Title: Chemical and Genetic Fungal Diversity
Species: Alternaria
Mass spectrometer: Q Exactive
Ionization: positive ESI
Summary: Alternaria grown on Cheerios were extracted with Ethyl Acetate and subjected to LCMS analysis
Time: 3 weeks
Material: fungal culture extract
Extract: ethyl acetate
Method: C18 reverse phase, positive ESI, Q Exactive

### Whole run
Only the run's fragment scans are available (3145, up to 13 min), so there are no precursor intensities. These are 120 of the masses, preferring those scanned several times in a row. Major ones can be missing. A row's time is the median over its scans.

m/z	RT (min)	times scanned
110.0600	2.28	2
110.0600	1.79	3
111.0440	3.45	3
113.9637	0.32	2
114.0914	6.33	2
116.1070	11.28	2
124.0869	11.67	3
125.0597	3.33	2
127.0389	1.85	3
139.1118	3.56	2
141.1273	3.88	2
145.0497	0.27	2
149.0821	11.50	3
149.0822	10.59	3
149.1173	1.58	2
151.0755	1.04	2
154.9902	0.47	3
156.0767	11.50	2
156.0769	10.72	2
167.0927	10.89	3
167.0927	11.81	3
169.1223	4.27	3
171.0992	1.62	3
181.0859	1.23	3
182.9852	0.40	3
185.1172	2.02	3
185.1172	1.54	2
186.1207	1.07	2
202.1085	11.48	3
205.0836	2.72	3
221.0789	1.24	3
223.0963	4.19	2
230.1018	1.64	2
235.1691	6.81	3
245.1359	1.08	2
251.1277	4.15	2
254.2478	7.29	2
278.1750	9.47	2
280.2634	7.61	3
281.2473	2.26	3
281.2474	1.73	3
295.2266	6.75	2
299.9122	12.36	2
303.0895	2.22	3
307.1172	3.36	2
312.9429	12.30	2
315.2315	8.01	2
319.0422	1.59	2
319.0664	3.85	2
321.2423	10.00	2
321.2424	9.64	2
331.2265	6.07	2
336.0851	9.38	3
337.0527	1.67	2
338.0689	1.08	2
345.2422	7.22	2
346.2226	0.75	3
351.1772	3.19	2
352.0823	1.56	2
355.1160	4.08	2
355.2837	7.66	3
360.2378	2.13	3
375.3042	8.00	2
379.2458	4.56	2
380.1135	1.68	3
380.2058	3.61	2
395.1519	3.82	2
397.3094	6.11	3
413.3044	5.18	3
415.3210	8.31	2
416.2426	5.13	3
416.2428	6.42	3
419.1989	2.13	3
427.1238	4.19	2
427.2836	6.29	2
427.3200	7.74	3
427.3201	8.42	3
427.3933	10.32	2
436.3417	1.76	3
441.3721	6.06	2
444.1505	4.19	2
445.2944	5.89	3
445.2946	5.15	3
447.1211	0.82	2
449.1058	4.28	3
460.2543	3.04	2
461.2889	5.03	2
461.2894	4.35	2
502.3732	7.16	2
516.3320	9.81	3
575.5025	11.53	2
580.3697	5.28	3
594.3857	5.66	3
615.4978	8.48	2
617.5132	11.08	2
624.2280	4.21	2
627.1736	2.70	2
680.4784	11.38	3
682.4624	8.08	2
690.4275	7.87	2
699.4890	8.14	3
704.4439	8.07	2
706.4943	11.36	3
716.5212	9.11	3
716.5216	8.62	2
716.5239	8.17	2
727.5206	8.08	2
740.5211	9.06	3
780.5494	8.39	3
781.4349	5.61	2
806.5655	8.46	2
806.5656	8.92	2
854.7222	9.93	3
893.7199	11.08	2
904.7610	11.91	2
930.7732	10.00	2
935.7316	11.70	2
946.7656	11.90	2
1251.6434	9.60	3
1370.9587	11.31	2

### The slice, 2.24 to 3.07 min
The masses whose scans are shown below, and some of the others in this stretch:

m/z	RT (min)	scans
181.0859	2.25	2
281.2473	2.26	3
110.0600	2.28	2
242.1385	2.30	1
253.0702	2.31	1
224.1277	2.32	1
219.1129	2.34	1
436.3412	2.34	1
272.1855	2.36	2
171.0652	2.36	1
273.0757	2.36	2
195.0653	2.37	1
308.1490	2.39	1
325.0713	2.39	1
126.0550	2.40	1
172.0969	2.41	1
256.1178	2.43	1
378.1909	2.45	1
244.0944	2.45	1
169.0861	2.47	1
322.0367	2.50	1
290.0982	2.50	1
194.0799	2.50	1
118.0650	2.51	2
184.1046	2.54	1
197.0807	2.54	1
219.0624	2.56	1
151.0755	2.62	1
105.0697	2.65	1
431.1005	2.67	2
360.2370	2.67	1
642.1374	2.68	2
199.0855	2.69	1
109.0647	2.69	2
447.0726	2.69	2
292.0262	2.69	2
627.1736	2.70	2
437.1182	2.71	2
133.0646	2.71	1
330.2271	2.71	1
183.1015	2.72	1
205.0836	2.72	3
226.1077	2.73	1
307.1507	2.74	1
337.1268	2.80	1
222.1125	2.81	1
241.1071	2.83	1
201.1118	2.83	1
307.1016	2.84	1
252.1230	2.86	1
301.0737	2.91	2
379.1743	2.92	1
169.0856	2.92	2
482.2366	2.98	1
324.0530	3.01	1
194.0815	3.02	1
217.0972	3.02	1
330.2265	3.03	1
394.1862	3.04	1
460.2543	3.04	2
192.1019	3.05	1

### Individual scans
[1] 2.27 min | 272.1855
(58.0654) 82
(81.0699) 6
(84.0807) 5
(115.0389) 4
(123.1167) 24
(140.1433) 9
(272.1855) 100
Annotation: Assigned ions: 140.1433 C9H18N+, 123.1167 C9H15+, 81.0699 C6H9+, 58.0654 C3H8N+. Likely formula C14H25NO4 ([M+H]+, ion C14H26NO4+). Estimated probability 0.97.
Structure candidates for C14H25NO4 [M+H]+, most likely first: COC(=O)CCC(=O)OC1CC(C)(C)NC(C)(C)C1, p=25% | CC1(C)CC(OC(=O)CCCC(=O)O)CC(C)(C)N1, p=23% | CC(CC(=O)OC1CC(C)(C)NC(C)(C)C1)C(=O)O, p=4% | not listed, p=48%

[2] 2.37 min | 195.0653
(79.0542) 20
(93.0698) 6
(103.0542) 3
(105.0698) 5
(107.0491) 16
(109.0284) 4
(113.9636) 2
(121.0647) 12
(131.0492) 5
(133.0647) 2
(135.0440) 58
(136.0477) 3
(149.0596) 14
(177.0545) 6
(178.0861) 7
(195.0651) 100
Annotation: Fragments: 135.0440 C8H7O2+, 79.0542 C6H7+. Composition C10H11O4+; not identified further. Estimated probability 1.00.

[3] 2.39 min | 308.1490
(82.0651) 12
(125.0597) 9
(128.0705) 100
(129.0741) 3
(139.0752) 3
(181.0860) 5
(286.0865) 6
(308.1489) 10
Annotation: Fragments: 181.0860 C10H13O3+, 128.0705 C6H10NO2+, 125.0597 C7H9O2+, 82.0651 C5H8N+. Composition C16H22NO5+; not identified further. Estimated probability 0.99.

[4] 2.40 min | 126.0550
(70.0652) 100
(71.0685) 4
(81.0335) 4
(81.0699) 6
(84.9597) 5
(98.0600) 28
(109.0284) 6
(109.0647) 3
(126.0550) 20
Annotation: Fragment formulas: 98.0600 C5H8NO+, 70.0652 C4H8N+. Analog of 4-Methylcatechol (Cc1ccc(O)c(O)c1); mass difference +0.9952, +N -CH. 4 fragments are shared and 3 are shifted. Formula C6H7NO2, [M+H]+. The formula is firmer than the structure.

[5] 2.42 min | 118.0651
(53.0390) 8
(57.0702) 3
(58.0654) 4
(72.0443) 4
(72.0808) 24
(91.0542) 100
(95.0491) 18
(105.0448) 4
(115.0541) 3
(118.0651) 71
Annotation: Peaks explained: 91.0542 C7H7+, 53.0390 C4H5+. Composition C8H8N+; not identified further. Estimated probability 1.00.

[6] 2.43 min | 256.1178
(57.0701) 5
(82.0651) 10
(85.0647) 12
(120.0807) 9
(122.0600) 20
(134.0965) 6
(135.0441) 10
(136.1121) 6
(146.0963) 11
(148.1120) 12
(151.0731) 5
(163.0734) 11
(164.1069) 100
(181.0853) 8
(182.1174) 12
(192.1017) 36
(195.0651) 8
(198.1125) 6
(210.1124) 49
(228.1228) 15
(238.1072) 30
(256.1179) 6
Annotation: Assigned ions: 238.1072 C12H16NO4+, 228.1228 C11H18NO4+, 210.1124 C11H16NO3+, 192.1017 C11H14NO2+, 164.1069 C10H14NO+, 122.0600 C7H8NO+. Likely formula C12H17NO5 ([M+H]+, ion C12H18NO5+). Estimated probability 0.95.
Structure candidates for C12H17NO5 [M+H]+, most likely first: O=Cc1ccc(CO)n1CCCCC(O)C(=O)O (in silico), p=15% | not listed, p=85%

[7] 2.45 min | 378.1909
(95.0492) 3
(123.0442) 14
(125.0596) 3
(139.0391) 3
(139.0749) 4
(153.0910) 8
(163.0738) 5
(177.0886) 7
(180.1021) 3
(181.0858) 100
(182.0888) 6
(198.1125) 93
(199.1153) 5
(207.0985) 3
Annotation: Assigned ions: 198.1125 C10H16NO3+, 181.0858 C10H13O3+, 153.0910 C9H13O2+, 123.0442 C7H7O2+. Tentative composition C20H28NO6+. Estimated probability 0.83.

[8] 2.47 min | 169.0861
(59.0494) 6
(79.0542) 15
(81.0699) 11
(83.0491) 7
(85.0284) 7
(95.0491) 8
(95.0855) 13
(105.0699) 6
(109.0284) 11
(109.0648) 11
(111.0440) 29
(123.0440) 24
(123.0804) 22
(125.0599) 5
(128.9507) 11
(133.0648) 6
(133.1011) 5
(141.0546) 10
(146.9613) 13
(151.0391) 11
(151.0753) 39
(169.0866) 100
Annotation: Assigned ions: 151.0753 C9H11O2+, 123.0804 C8H11O+, 123.0440 C7H7O2+, 111.0440 C6H7O2+. Composition C9H13O3+; not identified further. Estimated probability 0.99.

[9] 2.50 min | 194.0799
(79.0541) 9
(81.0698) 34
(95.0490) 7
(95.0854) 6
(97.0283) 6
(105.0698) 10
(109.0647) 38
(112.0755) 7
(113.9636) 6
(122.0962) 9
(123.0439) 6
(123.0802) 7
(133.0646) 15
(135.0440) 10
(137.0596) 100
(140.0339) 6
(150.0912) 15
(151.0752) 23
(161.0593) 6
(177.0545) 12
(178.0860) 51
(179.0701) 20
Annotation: Fragment formulas: 151.0752 C9H11O2+, 137.0596 C8H9O2+, 109.0647 C7H9O+, 81.0698 C6H9+. Composition C10H12NO3+; not identified further. Estimated probability 0.96.

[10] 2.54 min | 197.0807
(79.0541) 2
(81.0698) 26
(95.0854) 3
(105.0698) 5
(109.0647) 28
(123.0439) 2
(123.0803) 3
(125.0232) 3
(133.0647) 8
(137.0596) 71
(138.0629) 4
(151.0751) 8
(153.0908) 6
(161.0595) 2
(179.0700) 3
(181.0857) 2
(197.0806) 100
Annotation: Assigned ions: 137.0596 C8H9O2+, 109.0647 C7H9O+. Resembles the [M+H]+ spectrum of Terrein (CCCC1CC(=O)C(=O)C1=O, m/z 155.0703); the precursor differs by +C2H2O. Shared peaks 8, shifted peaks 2. So [M+H]+ of C10H12O4. Most simply an acetyl group added, position undetermined. The scaffold is a hypothesis.

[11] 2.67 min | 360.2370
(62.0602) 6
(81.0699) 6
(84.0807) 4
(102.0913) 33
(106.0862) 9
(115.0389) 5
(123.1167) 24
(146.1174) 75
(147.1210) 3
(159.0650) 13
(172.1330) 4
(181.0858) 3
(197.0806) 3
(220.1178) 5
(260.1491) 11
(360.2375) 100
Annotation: Fragments: 260.1491 C12H22NO5+, 159.0650 C7H11O4+, 146.1174 C7H16NO2+, 123.1167 C9H15+, 106.0862 C4H12NO2+, 102.0913 C5H12NO+. Likely formula C18H33NO6 ([M+H]+, ion C18H34NO6+). Estimated probability 0.98.
Structure candidates for C18H33NO6 [M+H]+, most likely first: COC(=O)CCC(=O)OC1CC(C)(C)N(OCC(C)(C)O)C(C)(C)C1, p=4% | CC(C)(O)CON1C(C)(C)CC(OC(=O)CCCC(=O)O)CC1(C)C, p=3% | CC1(C)CC(O)CC(C)(C)N1CCOCCOC(=O)CCCC(=O)O (in silico), p=3% | not listed, p=90%

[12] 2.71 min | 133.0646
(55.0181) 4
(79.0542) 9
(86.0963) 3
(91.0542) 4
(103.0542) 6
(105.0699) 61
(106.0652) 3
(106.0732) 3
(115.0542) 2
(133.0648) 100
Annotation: Assigned product ions: 105.0699 C8H9+, 103.0542 C8H7+, 91.0542 C7H7+, 79.0542 C6H7+. Composition C9H9O+; not identified further. Estimated probability 1.00.

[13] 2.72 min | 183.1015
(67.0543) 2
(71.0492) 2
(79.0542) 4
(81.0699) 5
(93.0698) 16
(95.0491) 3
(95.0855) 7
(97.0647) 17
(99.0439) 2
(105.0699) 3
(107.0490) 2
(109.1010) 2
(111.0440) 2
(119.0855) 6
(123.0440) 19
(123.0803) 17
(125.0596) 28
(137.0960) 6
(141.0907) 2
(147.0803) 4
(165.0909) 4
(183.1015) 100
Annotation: Assigned ions: 125.0596 C7H9O2+, 123.0803 C8H11O+, 123.0440 C7H7O2+, 97.0647 C6H9O+. Composition C10H15O3+; not identified further. Estimated probability 1.00.

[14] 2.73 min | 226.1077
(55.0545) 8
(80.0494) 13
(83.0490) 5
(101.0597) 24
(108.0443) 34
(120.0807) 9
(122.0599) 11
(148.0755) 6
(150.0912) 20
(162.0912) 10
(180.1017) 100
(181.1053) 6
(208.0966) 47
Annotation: Fragments: 208.0966 C11H14NO3+, 180.1017 C10H14NO2+. Likely formula C11H15NO4 ([M+H]+, ion C11H16NO4+). Estimated probability 0.99.
Structure candidates for C11H15NO4 [M+H]+, most likely first: 5-[2-formyl-5-(hydroxymethyl)pyrrol-1-yl]pentanoic acid, O=Cc1ccc(CO)n1CCCCC(=O)O (in silico), p=11% | not listed, p=89%

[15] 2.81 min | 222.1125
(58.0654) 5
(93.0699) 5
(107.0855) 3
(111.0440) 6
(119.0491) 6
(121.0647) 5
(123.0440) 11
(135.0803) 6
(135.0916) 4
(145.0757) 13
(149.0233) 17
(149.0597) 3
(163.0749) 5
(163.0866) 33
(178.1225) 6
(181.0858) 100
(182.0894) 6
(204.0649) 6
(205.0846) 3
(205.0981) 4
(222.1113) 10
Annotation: Fragments: 181.0858 C10H13O3+, 149.0233 C8H5O3+, 123.0440 C7H7O2+. Composition C12H16NO3+; not identified further. Estimated probability 1.00.

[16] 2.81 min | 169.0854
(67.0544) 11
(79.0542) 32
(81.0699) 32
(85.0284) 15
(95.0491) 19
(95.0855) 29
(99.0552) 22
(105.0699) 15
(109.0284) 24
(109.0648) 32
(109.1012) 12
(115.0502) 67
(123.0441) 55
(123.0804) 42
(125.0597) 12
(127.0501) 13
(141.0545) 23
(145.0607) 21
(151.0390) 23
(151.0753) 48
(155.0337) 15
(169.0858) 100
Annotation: Neutral losses: H2O to 151.0753, CH2O2 to 123.0804, C2H6O to 123.0441, C2H4O2 to 109.0648. Fragment formulas: 151.0753 C9H11O2+, 123.0441 C7H7O2+. Composition C9H13O3+; not identified further. Estimated probability 0.99.

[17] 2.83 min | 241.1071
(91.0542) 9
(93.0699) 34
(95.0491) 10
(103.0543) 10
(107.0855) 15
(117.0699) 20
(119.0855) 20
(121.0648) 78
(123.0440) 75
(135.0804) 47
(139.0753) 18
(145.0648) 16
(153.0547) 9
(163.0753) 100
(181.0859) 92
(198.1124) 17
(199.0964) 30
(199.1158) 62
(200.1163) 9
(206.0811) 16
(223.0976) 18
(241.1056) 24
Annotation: Fragments: 181.0859 C10H13O3+, 163.0753 C10H11O2+. Likely formula C12H16O5 ([M+H]+, ion C12H17O5+). Estimated probability 0.96.

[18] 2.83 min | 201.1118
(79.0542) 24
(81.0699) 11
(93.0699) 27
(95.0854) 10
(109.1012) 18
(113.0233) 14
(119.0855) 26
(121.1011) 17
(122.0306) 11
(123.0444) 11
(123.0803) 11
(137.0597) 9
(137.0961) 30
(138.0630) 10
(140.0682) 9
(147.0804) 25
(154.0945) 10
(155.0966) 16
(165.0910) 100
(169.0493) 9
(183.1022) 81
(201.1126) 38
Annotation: Assigned product ions: 183.1022 C10H15O3+, 165.0910 C10H13O2+, 137.0961 C9H13O+, 93.0699 C7H9+. Composition C10H17O4+; not identified further. Estimated probability 1.00.

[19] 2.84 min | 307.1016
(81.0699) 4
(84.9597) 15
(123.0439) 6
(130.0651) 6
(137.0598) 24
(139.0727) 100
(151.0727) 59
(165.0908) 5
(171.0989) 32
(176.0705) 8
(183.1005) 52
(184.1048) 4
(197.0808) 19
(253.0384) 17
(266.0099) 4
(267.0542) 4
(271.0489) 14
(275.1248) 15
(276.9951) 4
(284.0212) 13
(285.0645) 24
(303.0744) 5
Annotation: Fragments with one fitting formula: 137.0598 C8H9O2+, 123.0439 C7H7O2+. No confident formula. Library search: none.

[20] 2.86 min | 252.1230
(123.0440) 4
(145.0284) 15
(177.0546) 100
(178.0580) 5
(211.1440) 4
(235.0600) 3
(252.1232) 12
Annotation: Composition C13H18NO4+; not identified further. Estimated probability 0.98. Class: Cinnamic acids and derivatives.

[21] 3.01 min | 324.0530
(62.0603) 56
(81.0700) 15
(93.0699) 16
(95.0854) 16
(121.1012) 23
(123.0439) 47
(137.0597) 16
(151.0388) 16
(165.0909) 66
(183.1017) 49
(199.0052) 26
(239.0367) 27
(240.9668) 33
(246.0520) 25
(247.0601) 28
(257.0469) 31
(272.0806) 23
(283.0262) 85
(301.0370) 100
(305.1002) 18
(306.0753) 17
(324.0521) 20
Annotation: Likely iron adduct ion: FeC13H18NO5+. Estimated probability 0.56.

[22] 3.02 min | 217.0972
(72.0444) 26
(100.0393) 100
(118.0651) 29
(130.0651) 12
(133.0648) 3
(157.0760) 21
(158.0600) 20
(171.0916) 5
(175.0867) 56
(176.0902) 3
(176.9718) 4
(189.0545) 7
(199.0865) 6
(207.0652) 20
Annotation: Assigned product ions: 175.0867 C10H11N2O+, 118.0651 C8H8N+, 100.0393 C4H6NO2+, 72.0444 C3H6NO+. Composition C12H13N2O2+; not identified further. Estimated probability 1.00.

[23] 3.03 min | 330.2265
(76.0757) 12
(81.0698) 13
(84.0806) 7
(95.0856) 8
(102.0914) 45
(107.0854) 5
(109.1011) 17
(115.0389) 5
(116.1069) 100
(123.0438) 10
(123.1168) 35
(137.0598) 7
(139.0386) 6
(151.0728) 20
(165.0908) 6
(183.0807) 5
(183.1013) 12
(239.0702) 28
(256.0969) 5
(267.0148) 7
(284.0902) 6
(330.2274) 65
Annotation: Tentative composition C17H32NO5+. This scan alone may not settle the call. Estimated probability 0.65.

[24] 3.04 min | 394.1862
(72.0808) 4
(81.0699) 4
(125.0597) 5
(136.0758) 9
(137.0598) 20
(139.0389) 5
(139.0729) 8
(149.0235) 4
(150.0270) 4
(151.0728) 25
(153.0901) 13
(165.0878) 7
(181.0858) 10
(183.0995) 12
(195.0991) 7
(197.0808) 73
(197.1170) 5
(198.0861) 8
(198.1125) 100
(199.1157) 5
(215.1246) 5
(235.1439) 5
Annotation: Fragment formulas: 198.1125 C10H16NO3+, 197.0808 C10H13O4+, 137.0598 C8H9O2+. Tentative composition C20H28NO7+. Estimated probability 0.61.

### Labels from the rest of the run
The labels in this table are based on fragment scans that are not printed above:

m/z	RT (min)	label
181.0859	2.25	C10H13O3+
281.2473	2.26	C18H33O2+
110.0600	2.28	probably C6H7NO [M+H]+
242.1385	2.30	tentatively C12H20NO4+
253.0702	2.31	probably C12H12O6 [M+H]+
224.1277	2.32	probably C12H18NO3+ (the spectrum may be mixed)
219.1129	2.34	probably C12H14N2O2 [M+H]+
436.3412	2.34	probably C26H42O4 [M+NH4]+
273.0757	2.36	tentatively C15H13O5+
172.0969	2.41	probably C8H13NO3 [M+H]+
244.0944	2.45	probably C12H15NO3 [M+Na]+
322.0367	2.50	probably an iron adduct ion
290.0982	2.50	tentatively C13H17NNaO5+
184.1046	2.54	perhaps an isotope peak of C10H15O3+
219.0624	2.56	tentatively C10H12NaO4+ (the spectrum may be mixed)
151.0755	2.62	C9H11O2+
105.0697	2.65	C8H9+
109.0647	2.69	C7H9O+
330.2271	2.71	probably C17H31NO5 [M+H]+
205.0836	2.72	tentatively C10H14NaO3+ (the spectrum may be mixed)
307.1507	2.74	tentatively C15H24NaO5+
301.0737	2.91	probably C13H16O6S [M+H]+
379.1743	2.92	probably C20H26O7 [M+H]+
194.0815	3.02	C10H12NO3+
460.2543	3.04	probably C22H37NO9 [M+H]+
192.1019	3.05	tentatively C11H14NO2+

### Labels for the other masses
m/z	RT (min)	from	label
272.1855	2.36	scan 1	probably C14H25NO4 [M+H]+
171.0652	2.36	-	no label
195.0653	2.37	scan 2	C10H11O4+
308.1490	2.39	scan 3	C16H22NO5+
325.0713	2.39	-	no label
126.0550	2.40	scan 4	probably C6H7NO2 [M+H]+
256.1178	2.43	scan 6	probably C12H17NO5 [M+H]+
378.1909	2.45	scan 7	tentatively C20H28NO6+
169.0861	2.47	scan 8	C9H13O3+
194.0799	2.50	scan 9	C10H12NO3+
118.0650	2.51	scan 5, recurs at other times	C8H8N+ (perhaps background, or a peak's tail)
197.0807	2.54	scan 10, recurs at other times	probably C10H12O4 [M+H]+ (perhaps background, or a peak's tail)
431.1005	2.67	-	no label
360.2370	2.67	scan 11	probably C18H33NO6 [M+H]+
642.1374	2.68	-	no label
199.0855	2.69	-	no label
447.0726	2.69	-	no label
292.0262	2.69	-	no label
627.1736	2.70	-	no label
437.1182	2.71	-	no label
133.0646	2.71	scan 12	C9H9O+
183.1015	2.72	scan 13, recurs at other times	C10H15O3+ (perhaps background, or a peak's tail)
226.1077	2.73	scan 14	probably C11H15NO4 [M+H]+
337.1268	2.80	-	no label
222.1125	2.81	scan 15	C12H16NO3+
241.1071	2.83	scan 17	probably C12H16O5 [M+H]+
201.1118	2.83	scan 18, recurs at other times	C10H17O4+ (perhaps background, or a peak's tail)
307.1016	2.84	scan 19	no label
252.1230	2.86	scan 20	C13H18NO4+
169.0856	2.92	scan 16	C9H13O3+
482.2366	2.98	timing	probably [M+Na]+ of the molecule that gives 460.2543 (C22H37NO9)
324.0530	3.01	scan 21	probably an iron adduct ion
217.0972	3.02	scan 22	C12H13N2O2+
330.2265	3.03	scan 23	tentatively C17H32NO5+
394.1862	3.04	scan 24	tentatively C20H28NO7+

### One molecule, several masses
- At 3.04 min, 2 masses probably come from one molecule, C22H37NO9: 460.2543 [M+H]+ and 482.2366 [M+Na]+.